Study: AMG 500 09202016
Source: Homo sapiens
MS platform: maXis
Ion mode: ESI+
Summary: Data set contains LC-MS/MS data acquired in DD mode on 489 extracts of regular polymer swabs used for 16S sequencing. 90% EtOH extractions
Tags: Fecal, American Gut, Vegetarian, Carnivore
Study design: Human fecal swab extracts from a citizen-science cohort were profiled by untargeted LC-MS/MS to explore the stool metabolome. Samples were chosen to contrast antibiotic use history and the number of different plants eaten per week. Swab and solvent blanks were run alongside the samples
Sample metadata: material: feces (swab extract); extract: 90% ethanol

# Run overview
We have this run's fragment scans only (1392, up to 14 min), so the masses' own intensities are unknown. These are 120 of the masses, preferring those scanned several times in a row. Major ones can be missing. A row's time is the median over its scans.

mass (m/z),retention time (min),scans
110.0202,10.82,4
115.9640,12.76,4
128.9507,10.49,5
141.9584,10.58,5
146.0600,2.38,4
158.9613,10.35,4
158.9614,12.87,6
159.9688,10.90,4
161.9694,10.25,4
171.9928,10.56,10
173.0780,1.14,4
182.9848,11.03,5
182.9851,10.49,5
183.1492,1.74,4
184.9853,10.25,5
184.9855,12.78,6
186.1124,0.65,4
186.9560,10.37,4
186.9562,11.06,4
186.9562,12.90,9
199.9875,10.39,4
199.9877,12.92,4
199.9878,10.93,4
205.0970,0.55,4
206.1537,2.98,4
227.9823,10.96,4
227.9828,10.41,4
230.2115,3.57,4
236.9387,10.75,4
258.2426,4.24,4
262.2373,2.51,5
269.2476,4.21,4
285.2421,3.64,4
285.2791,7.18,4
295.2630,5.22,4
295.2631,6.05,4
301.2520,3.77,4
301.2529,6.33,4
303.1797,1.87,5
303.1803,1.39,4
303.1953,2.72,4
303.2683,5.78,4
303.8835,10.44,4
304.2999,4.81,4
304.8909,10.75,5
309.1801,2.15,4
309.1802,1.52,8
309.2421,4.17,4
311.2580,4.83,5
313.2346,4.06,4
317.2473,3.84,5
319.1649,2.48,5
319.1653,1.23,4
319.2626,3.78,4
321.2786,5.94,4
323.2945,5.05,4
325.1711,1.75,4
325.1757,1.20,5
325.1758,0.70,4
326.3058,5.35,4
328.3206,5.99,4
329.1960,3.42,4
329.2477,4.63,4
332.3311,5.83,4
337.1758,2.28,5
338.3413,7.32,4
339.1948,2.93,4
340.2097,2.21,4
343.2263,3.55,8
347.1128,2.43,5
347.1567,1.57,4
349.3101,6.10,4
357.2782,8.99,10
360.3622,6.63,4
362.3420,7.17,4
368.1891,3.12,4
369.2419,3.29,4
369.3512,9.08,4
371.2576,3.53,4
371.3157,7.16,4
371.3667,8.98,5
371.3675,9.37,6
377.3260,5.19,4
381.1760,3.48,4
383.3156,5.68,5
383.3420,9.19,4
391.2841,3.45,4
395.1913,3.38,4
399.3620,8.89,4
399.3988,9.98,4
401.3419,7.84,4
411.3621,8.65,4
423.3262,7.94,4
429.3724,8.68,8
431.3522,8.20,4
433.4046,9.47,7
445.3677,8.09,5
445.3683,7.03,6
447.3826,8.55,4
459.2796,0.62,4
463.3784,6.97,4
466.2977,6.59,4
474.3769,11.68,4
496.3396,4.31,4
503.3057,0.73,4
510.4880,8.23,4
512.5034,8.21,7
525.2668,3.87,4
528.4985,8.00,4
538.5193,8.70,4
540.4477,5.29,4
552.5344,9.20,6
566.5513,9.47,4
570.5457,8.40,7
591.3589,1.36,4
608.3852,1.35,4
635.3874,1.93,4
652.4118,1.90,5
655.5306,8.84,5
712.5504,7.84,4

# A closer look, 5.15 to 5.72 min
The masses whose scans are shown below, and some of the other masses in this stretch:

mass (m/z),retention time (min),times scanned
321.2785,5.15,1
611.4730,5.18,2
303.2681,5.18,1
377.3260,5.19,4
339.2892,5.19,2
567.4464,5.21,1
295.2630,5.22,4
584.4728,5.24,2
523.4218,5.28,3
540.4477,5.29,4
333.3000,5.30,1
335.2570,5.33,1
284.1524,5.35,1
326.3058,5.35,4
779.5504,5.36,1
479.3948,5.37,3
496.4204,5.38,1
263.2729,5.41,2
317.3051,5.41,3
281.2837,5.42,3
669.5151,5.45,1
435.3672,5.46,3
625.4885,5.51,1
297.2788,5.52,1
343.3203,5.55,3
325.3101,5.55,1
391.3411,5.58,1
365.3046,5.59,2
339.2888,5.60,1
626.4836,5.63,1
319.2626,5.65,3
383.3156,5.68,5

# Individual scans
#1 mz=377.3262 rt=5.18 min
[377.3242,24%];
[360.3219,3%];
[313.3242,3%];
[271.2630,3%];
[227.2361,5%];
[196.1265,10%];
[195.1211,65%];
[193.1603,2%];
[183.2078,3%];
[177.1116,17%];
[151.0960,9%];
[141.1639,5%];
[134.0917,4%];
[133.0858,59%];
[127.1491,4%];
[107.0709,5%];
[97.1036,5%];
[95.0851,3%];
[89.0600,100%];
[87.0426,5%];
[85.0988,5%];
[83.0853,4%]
Fragments: 151.0960 C6H15O4+, 141.1639 C10H21+, 107.0709 C4H11O3+. C21H45O5+; most likely C21H44O5 as [M+H]+. No structure assigned. Class: Organooxygen compounds.
Possible structures for C21H44O5 [M+H]+ (probability):
  0.43 2-[2-[2-(2-tridecoxyethoxy)ethoxy]ethoxy]ethanol, CCCCCCCCCCCCCOCCOCCOCCOCCO
  0.05 2-[2-[2-[2-(11-methyldodecoxy)ethoxy]ethoxy]ethoxy]ethanol, CC(C)CCCCCCCCCCOCCOCCOCCOCCO
  0.52 other

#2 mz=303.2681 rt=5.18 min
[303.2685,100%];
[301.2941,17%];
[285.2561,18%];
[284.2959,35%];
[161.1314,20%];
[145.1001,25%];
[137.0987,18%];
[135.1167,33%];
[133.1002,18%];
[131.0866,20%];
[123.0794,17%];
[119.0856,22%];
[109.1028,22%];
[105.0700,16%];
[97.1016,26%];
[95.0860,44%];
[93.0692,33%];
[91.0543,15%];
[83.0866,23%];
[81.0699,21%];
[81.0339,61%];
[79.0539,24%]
Assigned ions: 145.1001 C11H13+, 135.1167 C10H15+, 97.1016 C7H13+, 95.0860 C7H11+, 93.0692 C7H9+, 81.0339 C5H5O+. The ion is C21H35O+.
Possible structures for C21H34O [M+H]+ (probability):
  0.07 pregnan-21-al, CC12CCC3C(CCC4CCCCC43C)C1CCC2CC=O
  0.06 CCC1CCC2C3CCC4CCCC(=O)C4(C)C3CCC12C
  0.04 CCC1C(=O)CC2C3CCC4CCCCC4(C)C3CCC12C
  0.83 other

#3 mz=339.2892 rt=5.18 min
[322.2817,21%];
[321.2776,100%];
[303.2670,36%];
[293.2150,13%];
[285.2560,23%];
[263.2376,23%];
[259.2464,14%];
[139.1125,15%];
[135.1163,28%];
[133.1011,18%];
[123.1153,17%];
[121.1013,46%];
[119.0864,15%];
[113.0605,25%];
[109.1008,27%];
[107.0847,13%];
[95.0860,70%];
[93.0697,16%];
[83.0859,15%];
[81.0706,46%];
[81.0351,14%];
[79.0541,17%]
C21H39O3+; most likely C21H38O3 as [M+H]+. No structure assigned.
Possible structures for C21H38O3 [M+H]+ (probability):
  0.21 1,2-dihydroxyhenicosa-12,15-dien-4-one, CCCCCC=CCC=CCCCCCCCC(=O)CC(O)CO
  0.79 other

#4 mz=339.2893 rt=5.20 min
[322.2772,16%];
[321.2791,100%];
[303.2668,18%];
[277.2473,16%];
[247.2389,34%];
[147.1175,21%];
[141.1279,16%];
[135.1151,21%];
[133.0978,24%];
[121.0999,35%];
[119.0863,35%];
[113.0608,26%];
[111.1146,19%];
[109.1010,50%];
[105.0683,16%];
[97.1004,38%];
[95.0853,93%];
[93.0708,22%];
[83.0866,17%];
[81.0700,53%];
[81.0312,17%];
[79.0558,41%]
Fragments: 321.2791 C21H37O2+, 95.0853 C7H11+. The ion is C21H39O3+.

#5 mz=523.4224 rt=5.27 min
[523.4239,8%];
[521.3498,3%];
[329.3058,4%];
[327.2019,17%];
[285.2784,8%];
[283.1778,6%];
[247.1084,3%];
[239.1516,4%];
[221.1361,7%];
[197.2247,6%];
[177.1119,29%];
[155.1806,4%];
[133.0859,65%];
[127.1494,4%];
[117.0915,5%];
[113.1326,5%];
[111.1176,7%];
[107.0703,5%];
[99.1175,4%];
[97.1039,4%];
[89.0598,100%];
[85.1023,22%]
Assigned product ions: 327.2019 C14H31O8+, 285.2784 C18H37O2+, 117.0915 C6H13O2+, 111.1176 C8H15+. C28H59O8+; most likely C28H58O8 as [M+H]+. No structure assigned. Class: Organooxygen compounds.

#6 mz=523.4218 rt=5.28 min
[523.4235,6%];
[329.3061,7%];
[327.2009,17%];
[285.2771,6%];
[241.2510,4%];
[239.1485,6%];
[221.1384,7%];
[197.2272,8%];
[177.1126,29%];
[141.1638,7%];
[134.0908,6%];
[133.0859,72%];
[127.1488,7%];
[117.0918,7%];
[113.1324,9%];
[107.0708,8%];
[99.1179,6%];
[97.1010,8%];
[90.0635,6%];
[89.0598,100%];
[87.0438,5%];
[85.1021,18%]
C28H59O8+; most likely C28H58O8 as [M+H]+. No structure assigned. Class: Organooxygen compounds.

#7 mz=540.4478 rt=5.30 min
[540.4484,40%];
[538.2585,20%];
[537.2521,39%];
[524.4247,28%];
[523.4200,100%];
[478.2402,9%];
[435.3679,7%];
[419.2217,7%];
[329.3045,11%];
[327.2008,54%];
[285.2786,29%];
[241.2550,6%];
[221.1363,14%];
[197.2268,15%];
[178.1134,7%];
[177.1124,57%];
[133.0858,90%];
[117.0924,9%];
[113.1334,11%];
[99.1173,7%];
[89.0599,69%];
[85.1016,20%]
Comes out with scan 5, and the two masses fit one molecule, C28H58O8, as [M+H]+ there and [M+NH4]+ here. So this ion is probably C28H62NO8+.
Possible structures for C28H58O8 [M+NH4]+ (probability):
  0.52 CCCCCCCCCCCCCCOCCOCCOCCOCCOCCOCCOCCO
  0.48 other

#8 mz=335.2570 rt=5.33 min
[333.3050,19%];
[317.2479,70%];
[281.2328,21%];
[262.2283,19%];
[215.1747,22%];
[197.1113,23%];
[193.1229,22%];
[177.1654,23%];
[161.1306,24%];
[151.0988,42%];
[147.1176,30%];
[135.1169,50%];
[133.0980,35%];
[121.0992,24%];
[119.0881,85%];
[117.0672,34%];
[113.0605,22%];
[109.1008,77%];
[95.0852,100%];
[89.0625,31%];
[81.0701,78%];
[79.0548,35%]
Fragment formulas: 95.0852 C7H11+, 81.0701 C6H9+. The ion is C21H35O3+.

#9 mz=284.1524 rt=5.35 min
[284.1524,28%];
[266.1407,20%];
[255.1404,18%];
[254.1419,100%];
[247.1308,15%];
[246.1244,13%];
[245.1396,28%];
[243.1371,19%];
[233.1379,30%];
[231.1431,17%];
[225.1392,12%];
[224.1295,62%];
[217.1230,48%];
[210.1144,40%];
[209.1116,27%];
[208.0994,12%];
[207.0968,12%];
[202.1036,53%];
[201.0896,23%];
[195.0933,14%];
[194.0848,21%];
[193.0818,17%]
Mass differences fit H2O to 266.1407, CH2O to 254.1419.

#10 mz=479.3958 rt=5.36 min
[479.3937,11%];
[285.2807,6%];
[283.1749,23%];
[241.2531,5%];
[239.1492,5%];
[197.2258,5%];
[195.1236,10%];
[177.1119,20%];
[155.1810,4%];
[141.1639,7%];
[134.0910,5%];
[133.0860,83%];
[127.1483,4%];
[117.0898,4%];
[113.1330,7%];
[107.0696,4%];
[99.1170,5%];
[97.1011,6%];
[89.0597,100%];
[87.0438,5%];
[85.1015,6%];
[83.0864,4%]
Fragments: 283.1749 C12H27O7+, 141.1639 C10H21+, 113.1330 C8H17+, 97.1011 C7H13+. C26H55O7+; most likely C26H54O7 as [M+H]+. No structure assigned. Class: Organooxygen compounds.
Possible structures for C26H54O7 [M+H]+ (probability):
  0.47 3,6,9,12,15,18-Hexaoxadotriacontan-1-ol, CCCCCCCCCCCCCCOCCOCCOCCOCCOCCOCCO
  0.53 other

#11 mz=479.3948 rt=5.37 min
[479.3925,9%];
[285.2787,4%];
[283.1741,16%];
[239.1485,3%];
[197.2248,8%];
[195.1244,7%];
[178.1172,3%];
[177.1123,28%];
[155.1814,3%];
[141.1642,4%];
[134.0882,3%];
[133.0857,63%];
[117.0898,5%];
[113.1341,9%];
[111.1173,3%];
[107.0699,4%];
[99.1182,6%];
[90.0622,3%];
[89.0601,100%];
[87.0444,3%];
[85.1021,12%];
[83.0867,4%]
C26H55O7+; most likely C26H54O7 as [M+H]+. No structure assigned. Class: Organooxygen compounds.
Possible structures for C26H54O7 [M+H]+ (probability):
  0.47 3,6,9,12,15,18-Hexaoxadotriacontan-1-ol, CCCCCCCCCCCCCCOCCOCCOCCOCCOCCOCCO
  0.53 other

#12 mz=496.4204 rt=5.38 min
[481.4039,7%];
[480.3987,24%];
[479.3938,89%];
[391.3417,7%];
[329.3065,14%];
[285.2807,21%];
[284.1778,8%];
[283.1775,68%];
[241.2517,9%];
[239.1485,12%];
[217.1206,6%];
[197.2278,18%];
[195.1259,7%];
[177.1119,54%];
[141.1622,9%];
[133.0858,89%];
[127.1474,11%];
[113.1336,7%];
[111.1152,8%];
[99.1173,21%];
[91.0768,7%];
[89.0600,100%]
Elutes with scan 10, and together they fit one molecule, C26H54O7, as [M+H]+ there and [M+NH4]+ here. Fragments: 479.3938 C26H55O7+, 99.1173 C7H15+. Tentatively 3,6,9,12,15,18-Hexaoxadotriacontan-1-ol, CCCCCCCCCCCCCCOCCOCCOCCOCCOCCOCCO or a related isomer (C26H54O7, [M+NH4]+). Class: Organooxygen compounds.

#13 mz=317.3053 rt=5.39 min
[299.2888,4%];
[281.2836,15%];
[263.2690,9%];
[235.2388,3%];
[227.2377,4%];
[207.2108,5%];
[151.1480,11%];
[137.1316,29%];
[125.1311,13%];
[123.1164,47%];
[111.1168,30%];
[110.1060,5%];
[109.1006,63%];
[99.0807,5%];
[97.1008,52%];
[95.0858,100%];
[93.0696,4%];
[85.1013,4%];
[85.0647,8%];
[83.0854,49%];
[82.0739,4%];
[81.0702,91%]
Peaks explained: 109.1006 C8H13+, 97.1008 C7H13+, 95.0858 C7H11+, 81.0702 C6H9+. Level 3: related to the [M+H]+ ion of 2,4-dihydroxyheptadecyl acetate, CCCCCCCCCCCCCC(O)CC(O)COC(C)=O, with +H2 -O (-13.9793 Da). Formula C19H40O3, [M+H]+. Suggests a carbonyl reduced to CH2. The link is tentative.

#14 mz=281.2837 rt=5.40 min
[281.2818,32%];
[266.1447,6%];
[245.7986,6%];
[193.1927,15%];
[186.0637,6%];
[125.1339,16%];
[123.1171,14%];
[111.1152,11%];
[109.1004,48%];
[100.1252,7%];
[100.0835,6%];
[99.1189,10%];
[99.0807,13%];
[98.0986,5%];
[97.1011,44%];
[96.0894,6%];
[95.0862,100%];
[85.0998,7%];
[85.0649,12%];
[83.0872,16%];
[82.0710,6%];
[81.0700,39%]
Comes out with scan 13, and together they fit one molecule, C19H40O3, as [M+H]+ there and [M+H-2H2O]+ here. That would make the ion C19H37O+.

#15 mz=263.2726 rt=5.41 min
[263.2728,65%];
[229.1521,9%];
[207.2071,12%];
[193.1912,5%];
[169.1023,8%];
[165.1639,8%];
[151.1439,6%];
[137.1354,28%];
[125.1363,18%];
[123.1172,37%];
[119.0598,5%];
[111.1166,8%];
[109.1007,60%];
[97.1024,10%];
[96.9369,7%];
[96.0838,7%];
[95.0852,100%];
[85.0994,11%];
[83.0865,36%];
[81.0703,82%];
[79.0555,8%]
The ion is C19H35+. This ion alone may not settle the call.

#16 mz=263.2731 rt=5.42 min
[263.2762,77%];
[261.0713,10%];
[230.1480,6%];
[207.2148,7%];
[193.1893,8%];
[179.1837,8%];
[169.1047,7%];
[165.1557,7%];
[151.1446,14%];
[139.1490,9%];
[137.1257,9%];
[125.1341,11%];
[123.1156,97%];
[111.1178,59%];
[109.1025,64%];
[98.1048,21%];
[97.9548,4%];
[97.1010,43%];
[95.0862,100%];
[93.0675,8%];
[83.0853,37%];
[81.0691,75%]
By mass alone: 97.1010 C7H13+, 83.0853 C6H11+, 81.0691 C6H9+.

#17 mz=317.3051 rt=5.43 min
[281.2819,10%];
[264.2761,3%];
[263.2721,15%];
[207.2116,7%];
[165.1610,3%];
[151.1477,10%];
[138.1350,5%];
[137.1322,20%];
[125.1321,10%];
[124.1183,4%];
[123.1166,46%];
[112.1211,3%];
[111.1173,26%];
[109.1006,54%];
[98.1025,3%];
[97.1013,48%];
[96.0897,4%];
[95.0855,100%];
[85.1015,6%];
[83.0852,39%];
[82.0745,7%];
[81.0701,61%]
Assigned ions: 123.1166 C9H15+, 109.1006 C8H13+, 97.1013 C7H13+, 95.0855 C7H11+, 83.0852 C6H11+, 81.0701 C6H9+. C19H41O3+; most likely C19H40O3 as [M+H]+. No structure assigned. Class: Fatty Acyls.

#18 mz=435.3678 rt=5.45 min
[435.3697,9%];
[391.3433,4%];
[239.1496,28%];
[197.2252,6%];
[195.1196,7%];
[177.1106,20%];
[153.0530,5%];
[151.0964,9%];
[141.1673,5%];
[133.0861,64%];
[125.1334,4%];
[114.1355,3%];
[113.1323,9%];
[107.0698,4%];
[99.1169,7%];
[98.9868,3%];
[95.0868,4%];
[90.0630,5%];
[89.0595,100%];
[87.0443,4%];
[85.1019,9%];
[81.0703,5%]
Assigned product ions: 239.1496 C10H23O6+, 85.1019 C6H13+. C24H51O6+; most likely C24H50O6 as [M+H]+. No structure assigned. Class: Organooxygen compounds.
Possible structures for C24H50O6 [M+H]+ (probability):
  0.47 CCCCCCCCCCCCCCOCCOCCOCCOCCOCCO
  0.53 other

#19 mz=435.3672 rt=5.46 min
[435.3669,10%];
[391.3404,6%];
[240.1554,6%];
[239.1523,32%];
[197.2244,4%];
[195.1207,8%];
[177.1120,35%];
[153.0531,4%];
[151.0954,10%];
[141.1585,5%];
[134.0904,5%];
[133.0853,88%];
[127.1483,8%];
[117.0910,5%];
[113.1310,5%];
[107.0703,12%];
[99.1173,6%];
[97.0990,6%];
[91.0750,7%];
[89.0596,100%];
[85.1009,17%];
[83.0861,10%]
Fragment formulas: 151.0954 C6H15O4+, 127.1483 C9H19+, 85.1009 C6H13+. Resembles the [M+H]+ spectrum of Laureth-5 (CCCCCCCCCCCCOCCOCCOCCOCCOCCO, m/z 407.3367); the precursor differs by +C2H4. Formula C24H50O6, [M+H]+. Reads as C2H4 more (chain two carbons longer, or two methyls). Treat the relationship as a lead only.

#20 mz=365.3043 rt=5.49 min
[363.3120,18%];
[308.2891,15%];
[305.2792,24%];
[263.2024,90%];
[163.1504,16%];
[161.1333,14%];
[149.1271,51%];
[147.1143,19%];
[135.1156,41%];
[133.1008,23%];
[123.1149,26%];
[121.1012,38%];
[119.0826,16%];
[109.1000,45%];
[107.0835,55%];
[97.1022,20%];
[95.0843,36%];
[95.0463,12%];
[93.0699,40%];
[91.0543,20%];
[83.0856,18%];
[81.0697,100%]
Assigned ions: 121.1012 C9H13+, 93.0699 C7H9+, 81.0697 C6H9+. The ion is C23H41O3+.

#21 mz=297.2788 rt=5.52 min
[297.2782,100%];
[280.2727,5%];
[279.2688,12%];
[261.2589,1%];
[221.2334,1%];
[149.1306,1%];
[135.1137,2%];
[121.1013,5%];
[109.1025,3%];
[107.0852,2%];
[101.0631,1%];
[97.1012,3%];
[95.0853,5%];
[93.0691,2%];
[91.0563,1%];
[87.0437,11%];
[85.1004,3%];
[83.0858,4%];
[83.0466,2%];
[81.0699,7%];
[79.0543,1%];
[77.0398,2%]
Assigned product ions: 279.2688 C19H35O+, 87.0437 C4H7O2+, 81.0699 C6H9+. C19H37O2+; most likely C19H36O2 as [M+H]+. No structure assigned.

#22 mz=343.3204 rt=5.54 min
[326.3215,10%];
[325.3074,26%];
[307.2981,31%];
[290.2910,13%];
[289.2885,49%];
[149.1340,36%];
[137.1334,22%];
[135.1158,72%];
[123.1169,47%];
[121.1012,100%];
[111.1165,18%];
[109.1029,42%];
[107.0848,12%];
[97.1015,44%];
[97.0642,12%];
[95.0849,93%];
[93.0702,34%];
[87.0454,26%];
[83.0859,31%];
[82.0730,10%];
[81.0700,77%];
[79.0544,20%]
Peaks explained: 121.1012 C9H13+, 95.0849 C7H11+, 81.0700 C6H9+. C21H43O3+; most likely C21H42O3 as [M+H]+. No structure assigned. Class: Fatty Acyls.

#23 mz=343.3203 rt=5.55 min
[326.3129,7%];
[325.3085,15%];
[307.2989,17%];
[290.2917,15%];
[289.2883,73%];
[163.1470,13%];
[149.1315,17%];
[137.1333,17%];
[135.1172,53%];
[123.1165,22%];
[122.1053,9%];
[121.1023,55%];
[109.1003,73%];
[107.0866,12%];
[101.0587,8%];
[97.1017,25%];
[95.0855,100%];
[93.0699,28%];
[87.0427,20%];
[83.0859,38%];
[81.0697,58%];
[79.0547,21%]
Peaks explained: 289.2883 C21H37+, 109.1003 C8H13+, 95.0855 C7H11+. C21H43O3+; most likely C21H42O3 as [M+H]+. No structure assigned. Class: Fatty Acyls.

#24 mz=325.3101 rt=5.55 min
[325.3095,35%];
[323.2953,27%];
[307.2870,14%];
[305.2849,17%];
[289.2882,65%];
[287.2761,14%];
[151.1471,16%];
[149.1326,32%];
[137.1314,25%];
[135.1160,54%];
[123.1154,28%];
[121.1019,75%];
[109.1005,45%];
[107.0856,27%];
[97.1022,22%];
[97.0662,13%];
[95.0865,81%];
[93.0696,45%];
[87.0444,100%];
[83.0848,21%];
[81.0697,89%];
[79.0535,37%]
Appears at about the same time as scan 22, and the two masses fit one molecule, C21H42O3, as [M+H]+ there and [M+H-H2O]+ here. That would make the ion C21H41O2+.

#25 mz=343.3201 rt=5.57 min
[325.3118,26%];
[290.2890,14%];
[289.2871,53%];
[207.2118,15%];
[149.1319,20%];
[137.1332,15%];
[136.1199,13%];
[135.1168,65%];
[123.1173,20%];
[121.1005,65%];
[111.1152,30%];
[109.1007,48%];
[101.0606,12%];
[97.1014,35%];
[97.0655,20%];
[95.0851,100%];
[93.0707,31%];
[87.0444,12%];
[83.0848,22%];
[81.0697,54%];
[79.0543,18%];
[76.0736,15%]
Fragment formulas: 121.1005 C9H13+, 95.0851 C7H11+. C21H43O3+; most likely C21H42O3 as [M+H]+. No structure assigned. Class: Fatty Acyls.

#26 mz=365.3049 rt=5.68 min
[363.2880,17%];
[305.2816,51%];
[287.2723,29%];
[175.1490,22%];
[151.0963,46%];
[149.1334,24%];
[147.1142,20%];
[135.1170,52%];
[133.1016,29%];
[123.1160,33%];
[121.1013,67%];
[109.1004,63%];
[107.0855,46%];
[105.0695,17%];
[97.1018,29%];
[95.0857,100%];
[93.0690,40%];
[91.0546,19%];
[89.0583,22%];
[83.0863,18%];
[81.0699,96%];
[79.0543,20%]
The ion is C23H41O3+.

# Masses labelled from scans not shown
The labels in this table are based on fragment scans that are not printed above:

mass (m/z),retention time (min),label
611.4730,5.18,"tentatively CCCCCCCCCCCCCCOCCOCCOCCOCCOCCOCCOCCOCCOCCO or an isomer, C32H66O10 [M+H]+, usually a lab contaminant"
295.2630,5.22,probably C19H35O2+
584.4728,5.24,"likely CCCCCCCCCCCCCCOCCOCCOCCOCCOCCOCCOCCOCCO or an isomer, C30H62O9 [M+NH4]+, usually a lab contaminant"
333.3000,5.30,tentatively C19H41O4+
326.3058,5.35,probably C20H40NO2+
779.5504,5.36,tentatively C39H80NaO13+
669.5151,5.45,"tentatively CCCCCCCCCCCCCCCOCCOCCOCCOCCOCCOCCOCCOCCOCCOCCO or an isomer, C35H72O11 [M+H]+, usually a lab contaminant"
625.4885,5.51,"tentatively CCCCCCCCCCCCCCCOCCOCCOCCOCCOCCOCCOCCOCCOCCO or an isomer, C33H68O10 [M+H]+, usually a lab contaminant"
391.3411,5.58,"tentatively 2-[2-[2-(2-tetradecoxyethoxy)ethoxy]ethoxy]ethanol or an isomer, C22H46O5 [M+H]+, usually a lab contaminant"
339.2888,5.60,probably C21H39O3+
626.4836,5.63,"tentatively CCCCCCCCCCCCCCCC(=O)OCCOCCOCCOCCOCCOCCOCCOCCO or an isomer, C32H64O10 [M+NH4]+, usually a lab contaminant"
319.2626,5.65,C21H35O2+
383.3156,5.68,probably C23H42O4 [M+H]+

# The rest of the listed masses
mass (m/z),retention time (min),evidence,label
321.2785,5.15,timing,probably [M+H-H2O]+ of the molecule that gives 339.2892 (C21H38O3)
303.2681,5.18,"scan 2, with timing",probably [M+H-2H2O]+ of the molecule that gives 339.2892 (C21H38O3)
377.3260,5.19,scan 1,probably C21H44O5 [M+H]+
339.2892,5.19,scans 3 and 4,probably C21H38O3 [M+H]+
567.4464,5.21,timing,"probably [M+H]+ of the molecule that gives 584.4728 (likely CCCCCCCCCCCCCCOCCOCCOCCOCCOCCOCCOCCOCCO or an isomer), usually a lab contaminant"
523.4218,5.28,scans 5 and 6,"probably C28H58O8 [M+H]+, in a PEG-type series, so probably a contaminant"
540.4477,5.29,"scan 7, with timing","probably [M+NH4]+ of the molecule that gives 523.4218 (C28H58O8), in a PEG-type series, so probably a contaminant"
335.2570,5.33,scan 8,probably C21H35O3+
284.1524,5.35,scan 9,not assigned
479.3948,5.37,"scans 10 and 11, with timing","probably [M+H]+ of the molecule that gives 496.4204 (tentatively 3,6,9,12,15,18-Hexaoxadotriacontan-1-ol or an isomer), usually a lab contaminant"
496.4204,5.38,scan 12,"tentatively 3,6,9,12,15,18-Hexaoxadotriacontan-1-ol or an isomer, C26H54O7 [M+NH4]+, usually a lab contaminant"
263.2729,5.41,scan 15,probably C19H35+
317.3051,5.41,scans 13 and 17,probably C19H40O3 [M+H]+
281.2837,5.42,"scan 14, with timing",probably [M+H-2H2O]+ of the molecule that gives 317.3051 (C19H40O3)
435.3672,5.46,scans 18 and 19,"probably C24H50O6 [M+H]+, in a PEG-type series, so probably a contaminant"
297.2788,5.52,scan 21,probably C19H36O2 [M+H]+
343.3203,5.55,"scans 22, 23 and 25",probably C21H42O3 [M+H]+
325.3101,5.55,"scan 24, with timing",probably [M+H-H2O]+ of the molecule that gives 343.3203 (C21H42O3)
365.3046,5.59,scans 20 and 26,probably C23H41O3+

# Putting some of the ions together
- At 5.19 min, 3 masses probably come from one molecule, C21H38O3: 339.2892 [M+H]+, 321.2785 [M+H-H2O]+ and 303.2681 [M+H-2H2O]+.
- At 5.24 min, 2 masses probably come from one molecule, likely CCCCCCCCCCCCCCOCCOCCOCCOCCOCCOCCOCCOCCO or an isomer (C30H62O9), usually a lab contaminant: 584.4728 [M+NH4]+ and 567.4464 [M+H]+.
- At 5.28 min, 2 masses probably come from one molecule, C28H58O8, in a PEG-type series, so probably a contaminant: 523.4218 [M+H]+ and 540.4477 [M+NH4]+.
- At 5.38 min, 2 masses probably come from one molecule, tentatively 3,6,9,12,15,18-Hexaoxadotriacontan-1-ol or an isomer (C26H54O7), usually a lab contaminant: 496.4204 [M+NH4]+ and 479.3948 [M+H]+.
- At 5.41 min, 2 masses probably come from one molecule, C19H40O3: 317.3051 [M+H]+ and 281.2837 [M+H-2H2O]+.
- At 5.55 min, 2 masses probably come from one molecule, C21H42O3: 343.3203 [M+H]+ and 325.3101 [M+H-H2O]+.